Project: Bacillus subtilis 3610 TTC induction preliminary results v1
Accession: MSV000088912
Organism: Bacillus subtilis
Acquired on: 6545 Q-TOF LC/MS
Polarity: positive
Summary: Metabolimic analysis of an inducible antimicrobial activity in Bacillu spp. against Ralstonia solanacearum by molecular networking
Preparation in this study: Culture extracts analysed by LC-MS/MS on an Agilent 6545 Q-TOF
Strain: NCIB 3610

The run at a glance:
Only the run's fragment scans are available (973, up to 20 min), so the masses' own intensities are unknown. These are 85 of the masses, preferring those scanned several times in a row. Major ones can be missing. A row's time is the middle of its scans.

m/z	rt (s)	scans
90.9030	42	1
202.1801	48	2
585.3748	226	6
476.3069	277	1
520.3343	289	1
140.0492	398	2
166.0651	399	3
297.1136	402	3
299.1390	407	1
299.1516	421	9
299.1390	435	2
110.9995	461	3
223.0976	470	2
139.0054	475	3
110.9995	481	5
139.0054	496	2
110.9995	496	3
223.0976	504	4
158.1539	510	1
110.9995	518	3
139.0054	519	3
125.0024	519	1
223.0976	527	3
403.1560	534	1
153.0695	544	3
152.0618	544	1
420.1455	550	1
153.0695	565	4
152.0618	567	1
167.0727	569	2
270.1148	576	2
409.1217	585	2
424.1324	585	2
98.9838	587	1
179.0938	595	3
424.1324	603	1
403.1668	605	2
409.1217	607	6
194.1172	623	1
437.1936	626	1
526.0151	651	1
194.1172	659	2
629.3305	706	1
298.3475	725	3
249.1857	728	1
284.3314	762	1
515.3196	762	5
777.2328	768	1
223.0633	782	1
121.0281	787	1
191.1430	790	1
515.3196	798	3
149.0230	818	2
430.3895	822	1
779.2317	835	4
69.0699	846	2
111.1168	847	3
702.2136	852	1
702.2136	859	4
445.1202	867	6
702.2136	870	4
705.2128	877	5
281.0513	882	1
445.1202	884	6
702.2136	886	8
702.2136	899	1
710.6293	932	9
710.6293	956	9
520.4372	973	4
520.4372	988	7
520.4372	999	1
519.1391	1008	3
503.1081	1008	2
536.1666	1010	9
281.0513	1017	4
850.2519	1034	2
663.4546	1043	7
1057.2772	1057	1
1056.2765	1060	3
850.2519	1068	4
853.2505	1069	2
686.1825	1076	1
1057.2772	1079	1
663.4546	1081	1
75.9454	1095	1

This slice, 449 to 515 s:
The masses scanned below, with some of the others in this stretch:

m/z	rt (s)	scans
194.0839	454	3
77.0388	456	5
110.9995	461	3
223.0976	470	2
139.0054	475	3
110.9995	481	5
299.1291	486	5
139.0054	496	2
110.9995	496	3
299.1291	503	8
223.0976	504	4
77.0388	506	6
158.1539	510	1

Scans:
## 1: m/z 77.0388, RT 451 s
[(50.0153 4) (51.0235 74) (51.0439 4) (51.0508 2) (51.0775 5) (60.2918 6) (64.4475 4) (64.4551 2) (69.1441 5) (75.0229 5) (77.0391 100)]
Tentative composition C6H5+. May be an in-source fragment. (p = 0.89).
Peaks:
  m/z 77.0391 C6H5+ precursor
  m/z 51.0235 C4H3+

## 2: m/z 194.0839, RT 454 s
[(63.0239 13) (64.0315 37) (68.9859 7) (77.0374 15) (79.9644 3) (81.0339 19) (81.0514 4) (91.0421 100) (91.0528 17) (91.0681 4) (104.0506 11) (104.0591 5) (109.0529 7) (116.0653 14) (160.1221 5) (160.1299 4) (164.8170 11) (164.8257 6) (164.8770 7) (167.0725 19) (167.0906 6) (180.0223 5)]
Mass differences fit HCN to 167.0725. Tentative formulas, best first: C7H16NO3S+ 0.33.

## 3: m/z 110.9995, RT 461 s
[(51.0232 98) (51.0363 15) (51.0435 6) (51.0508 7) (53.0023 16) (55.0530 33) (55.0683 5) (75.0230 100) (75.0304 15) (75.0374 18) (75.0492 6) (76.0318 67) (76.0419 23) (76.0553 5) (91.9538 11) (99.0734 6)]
Ion C6H4Cl+, likely [M+H]+ of C6H3Cl; structure open. (p = 0.76).
Peaks:
  m/z 51.0232 C4H3+

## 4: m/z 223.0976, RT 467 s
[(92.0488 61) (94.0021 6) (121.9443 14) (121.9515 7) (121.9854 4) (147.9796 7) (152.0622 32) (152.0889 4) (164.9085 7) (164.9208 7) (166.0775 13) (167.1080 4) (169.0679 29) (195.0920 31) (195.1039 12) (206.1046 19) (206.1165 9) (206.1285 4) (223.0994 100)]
Tentative formulas, best first: C13H11N4+ 0.56. The first would be C13H10N4 as [M+H]+.

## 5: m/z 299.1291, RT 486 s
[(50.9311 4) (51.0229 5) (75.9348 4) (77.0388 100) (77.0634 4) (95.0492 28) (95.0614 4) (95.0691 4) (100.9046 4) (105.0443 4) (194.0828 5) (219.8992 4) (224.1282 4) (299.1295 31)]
Tentative composition C19H15N4+. This spectrum alone may not be enough to confirm it. (p = 0.72).
Peaks:
  m/z 299.1295 C19H15N4+ precursor
  m/z 105.0443 C6H5N2+
  m/z 77.0388 C6H5+
  m/z 51.0229 C4H3+
Chance of each structure for C19H15N4 [M]+:
  Triphenyltetrazolium, c1ccc(-c2nn(-c3ccccc3)[n+](-c3ccccc3)n2)cc1: 44%
  other: 56%

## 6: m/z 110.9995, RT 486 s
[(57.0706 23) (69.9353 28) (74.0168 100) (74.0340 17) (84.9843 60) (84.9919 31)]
Tentative composition C6H4Cl+. This scan alone may not settle the call. Some main peaks are unassigned, so the spectrum may be mixed.

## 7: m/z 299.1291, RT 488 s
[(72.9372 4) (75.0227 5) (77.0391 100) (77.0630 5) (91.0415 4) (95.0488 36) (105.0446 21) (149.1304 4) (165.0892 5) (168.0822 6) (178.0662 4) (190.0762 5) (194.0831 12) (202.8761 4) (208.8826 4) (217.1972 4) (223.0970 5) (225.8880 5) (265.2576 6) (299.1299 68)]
Unknown.

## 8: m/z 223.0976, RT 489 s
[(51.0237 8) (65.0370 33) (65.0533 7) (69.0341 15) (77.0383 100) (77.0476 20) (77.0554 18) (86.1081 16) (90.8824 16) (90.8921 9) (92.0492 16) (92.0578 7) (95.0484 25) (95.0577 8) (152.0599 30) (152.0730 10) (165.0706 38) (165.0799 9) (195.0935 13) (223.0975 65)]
Unknown.

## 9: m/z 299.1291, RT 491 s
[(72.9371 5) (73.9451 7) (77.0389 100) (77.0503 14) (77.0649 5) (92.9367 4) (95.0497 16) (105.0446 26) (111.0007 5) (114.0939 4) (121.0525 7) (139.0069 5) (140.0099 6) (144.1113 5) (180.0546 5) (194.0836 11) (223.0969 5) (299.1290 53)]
Composition C19H15N4+; not identified further. (p = 0.98). Class: Azoles. This scan alone may not settle the call.
Peaks:
  m/z 299.1290 C19H15N4+ precursor
  m/z 223.0969 C13H11N4+
  m/z 194.0836 C13H10N2+•
  m/z 180.0546 C11H6N3+
  m/z 105.0446 C6H5N2+
  m/z 77.0389 C6H5+

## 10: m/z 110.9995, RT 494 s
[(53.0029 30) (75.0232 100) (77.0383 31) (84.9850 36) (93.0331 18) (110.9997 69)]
Mass differences fit HCl to 75.0232.

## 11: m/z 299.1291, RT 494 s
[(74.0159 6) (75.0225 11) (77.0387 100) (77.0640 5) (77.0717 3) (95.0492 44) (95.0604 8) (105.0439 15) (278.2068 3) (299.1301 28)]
[M]+ of C19H15N4; best candidate, uncertain: Triphenyltetrazolium, c1ccc(-c2nn(-c3ccccc3)[n+](-c3ccccc3)n2)cc1. (p = 0.66).
Peaks:
  m/z 299.1301 C19H15N4+ precursor
  m/z 105.0439 C6H5N2+
  m/z 95.0604 C5H7N2+
  m/z 77.0387 C6H5+
Chance of each structure for C19H15N4 [M]+:
  Triphenyltetrazolium, c1ccc(-c2nn(-c3ccccc3)[n+](-c3ccccc3)n2)cc1: 66%
  1,3,5-triphenyltetrazol-1-ium, c1ccc(-c2nn(-c3ccccc3)n[n+]2-c2ccccc2)cc1: 3%
  other: 31%

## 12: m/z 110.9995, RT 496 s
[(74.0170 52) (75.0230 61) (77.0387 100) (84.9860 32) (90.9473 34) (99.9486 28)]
Tentative composition C6H4Cl+. This scan alone may not settle the call. Some main peaks are unassigned, so the spectrum may be mixed.

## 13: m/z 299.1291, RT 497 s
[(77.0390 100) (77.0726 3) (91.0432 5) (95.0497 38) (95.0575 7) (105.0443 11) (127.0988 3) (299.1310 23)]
Composition C19H15N4+; not identified further. This scan alone may not settle the call. (p = 0.98).
Peaks:
  m/z 299.1310 C19H15N4+ precursor
  m/z 105.0443 C6H5N2+
  m/z 77.0390 C6H5+

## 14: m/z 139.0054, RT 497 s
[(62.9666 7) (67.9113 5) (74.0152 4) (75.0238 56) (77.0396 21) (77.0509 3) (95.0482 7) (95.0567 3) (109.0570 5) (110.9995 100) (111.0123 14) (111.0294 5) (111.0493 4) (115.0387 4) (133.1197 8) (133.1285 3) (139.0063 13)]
Tentative formulas, best first: C6H4ClN2+ 0.30.

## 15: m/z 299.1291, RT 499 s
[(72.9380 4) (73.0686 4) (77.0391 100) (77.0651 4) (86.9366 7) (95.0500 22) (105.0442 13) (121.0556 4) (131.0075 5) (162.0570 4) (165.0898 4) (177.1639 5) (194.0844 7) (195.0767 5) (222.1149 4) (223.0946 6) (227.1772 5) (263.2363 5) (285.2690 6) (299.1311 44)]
Composition C19H15N4+; not identified further. (p = 0.98). Class: Azoles. This scan alone may not settle the call.
Peaks:
  m/z 299.1311 C19H15N4+ precursor
  m/z 105.0442 C6H5N2+
  m/z 77.0391 C6H5+

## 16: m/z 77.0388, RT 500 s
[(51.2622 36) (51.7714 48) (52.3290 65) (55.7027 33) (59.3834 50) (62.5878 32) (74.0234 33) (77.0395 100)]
Composition C6H5+; not identified further. May be an in-source fragment. Some main peaks are unassigned, so the spectrum may be mixed.

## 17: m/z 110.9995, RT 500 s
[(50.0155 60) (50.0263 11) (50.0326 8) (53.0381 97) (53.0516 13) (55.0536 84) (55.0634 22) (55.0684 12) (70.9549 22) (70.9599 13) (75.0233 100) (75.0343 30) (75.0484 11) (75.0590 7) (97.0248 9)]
Tentative composition C6H4Cl+. This scan alone may not settle the call. Some main peaks are unassigned, so the spectrum may be mixed.

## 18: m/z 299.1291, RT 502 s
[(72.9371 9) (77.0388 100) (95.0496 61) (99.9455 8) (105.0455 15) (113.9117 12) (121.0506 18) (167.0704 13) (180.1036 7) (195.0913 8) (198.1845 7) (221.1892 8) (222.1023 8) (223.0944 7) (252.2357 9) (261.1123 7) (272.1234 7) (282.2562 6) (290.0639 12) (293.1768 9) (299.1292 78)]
Composition C19H15N4+; not identified further. (p = 1.00). Class: Azoles.
Peaks:
  m/z 299.1292 C19H15N4+ precursor
  m/z 261.1123 C16H13N4+
  m/z 222.1023 C14H12N3+
  m/z 195.0913 C13H11N2+
  m/z 121.0506 C5H5N4+
  m/z 105.0455 C6H5N2+
  m/z 77.0388 C6H5+

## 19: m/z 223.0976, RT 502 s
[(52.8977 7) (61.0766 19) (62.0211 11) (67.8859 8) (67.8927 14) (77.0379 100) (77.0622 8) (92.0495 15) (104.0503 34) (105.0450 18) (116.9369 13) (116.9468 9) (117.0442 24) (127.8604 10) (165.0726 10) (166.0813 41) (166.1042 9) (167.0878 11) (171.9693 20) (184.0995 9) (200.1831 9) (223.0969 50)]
Ion C13H11N4+, likely [M+H]+ of C13H10N4; structure open. (p = 0.85).
Peaks:
  m/z 223.0969 C13H11N4+ precursor
  m/z 117.0442 C7H5N2+
  m/z 105.0450 C6H5N2+
  m/z 104.0503 C7H6N+
  m/z 92.0495 C6H6N+
  m/z 77.0379 C6H5+
Chance of each structure for C13H10N4 [M+H]+:
  triafungin, c1ccc(Cc2nnc3ccncc3n2)cc1: 29%
  other: 71%

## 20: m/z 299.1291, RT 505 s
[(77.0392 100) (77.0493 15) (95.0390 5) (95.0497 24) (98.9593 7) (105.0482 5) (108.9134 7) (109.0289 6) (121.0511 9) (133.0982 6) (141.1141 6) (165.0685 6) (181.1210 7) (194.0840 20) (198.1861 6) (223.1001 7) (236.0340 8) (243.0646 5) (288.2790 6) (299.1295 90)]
Composition C19H15N4+; not identified further. (p = 1.00). Class: Azoles.
Peaks:
  m/z 299.1295 C19H15N4+ precursor
  m/z 194.0840 C13H10N2+•
  m/z 121.0511 C5H5N4+
  m/z 77.0392 C6H5+

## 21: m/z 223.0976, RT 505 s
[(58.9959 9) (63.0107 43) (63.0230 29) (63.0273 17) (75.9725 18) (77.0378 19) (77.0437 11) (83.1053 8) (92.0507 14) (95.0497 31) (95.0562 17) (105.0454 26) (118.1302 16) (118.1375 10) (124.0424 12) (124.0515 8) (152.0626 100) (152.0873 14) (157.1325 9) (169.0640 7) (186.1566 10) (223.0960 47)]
Tentative composition C13H11N4+. (p = 0.61).
Peaks:
  m/z 223.0960 C13H11N4+ precursor
  m/z 105.0454 C6H5N2+
  m/z 77.0378 C6H5+
  m/z 63.0230 C5H3+
  m/z 63.0107 C4HN+•
Chance of each structure for C13H10N4 [M+H]+:
  triafungin, c1ccc(Cc2nnc3ccncc3n2)cc1: 39%
  other: 61%

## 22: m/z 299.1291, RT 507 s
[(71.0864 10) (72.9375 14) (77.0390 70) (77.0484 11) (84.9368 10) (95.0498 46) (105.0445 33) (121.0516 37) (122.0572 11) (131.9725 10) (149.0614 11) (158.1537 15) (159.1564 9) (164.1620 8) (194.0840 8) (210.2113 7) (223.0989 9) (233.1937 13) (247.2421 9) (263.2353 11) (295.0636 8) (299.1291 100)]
Composition C19H15N4+; not identified further.

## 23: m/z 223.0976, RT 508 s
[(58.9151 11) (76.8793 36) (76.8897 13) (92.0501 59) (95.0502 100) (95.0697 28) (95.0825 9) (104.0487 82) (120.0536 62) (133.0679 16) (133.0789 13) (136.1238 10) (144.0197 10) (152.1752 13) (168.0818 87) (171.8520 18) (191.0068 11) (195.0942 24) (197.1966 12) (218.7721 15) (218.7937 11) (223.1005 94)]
No confident match or formula.

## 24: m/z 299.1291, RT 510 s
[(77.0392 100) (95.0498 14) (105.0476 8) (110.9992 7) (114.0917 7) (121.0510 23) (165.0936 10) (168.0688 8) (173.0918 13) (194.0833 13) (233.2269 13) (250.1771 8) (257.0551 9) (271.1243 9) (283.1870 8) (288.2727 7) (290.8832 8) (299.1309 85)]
Composition C19H15N4+; not identified further. (p = 1.00). Class: Azoles.
Peaks:
  m/z 299.1309 C19H15N4+ precursor
  m/z 194.0833 C13H10N2+•
  m/z 121.0510 C5H5N4+
  m/z 77.0392 C6H5+

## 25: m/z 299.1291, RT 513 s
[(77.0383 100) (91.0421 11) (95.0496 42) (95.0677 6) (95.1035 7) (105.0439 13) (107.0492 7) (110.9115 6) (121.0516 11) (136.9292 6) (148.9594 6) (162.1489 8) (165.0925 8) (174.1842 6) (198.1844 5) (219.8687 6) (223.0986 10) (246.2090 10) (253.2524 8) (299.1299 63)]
Composition C19H15N4+; not identified further. This scan alone may not settle the call. (p = 0.98).
Peaks:
  m/z 299.1299 C19H15N4+ precursor
  m/z 223.0986 C13H11N4+
  m/z 121.0516 C5H5N4+
  m/z 105.0439 C6H5N2+
  m/z 91.0421 C6H5N+•
  m/z 77.0383 C6H5+

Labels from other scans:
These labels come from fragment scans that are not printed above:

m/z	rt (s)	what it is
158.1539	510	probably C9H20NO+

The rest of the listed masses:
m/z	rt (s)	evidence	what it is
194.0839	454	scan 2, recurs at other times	unknown (perhaps background, or a peak's tail)
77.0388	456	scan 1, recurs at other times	tentatively C6H5+ (perhaps background, or a peak's tail)
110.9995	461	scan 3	probably C6H3Cl [M+H]+
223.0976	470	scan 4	unknown
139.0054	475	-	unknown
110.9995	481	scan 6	tentatively C6H4Cl+ (the spectrum may be mixed)
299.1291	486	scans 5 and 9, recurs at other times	tentatively C19H15N4+ (perhaps background, or a peak's tail)
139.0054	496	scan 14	unknown
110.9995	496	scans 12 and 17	tentatively C6H4Cl+ (the spectrum may be mixed)
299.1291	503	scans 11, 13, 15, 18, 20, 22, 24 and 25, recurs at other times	tentatively Triphenyltetrazolium, C19H15N4 [M]+, usually a lab contaminant (perhaps background, or a peak's tail)
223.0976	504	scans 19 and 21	probably C13H10N4 [M+H]+
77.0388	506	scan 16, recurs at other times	probably C6H5+ (the spectrum may be mixed) (perhaps background, or a peak's tail)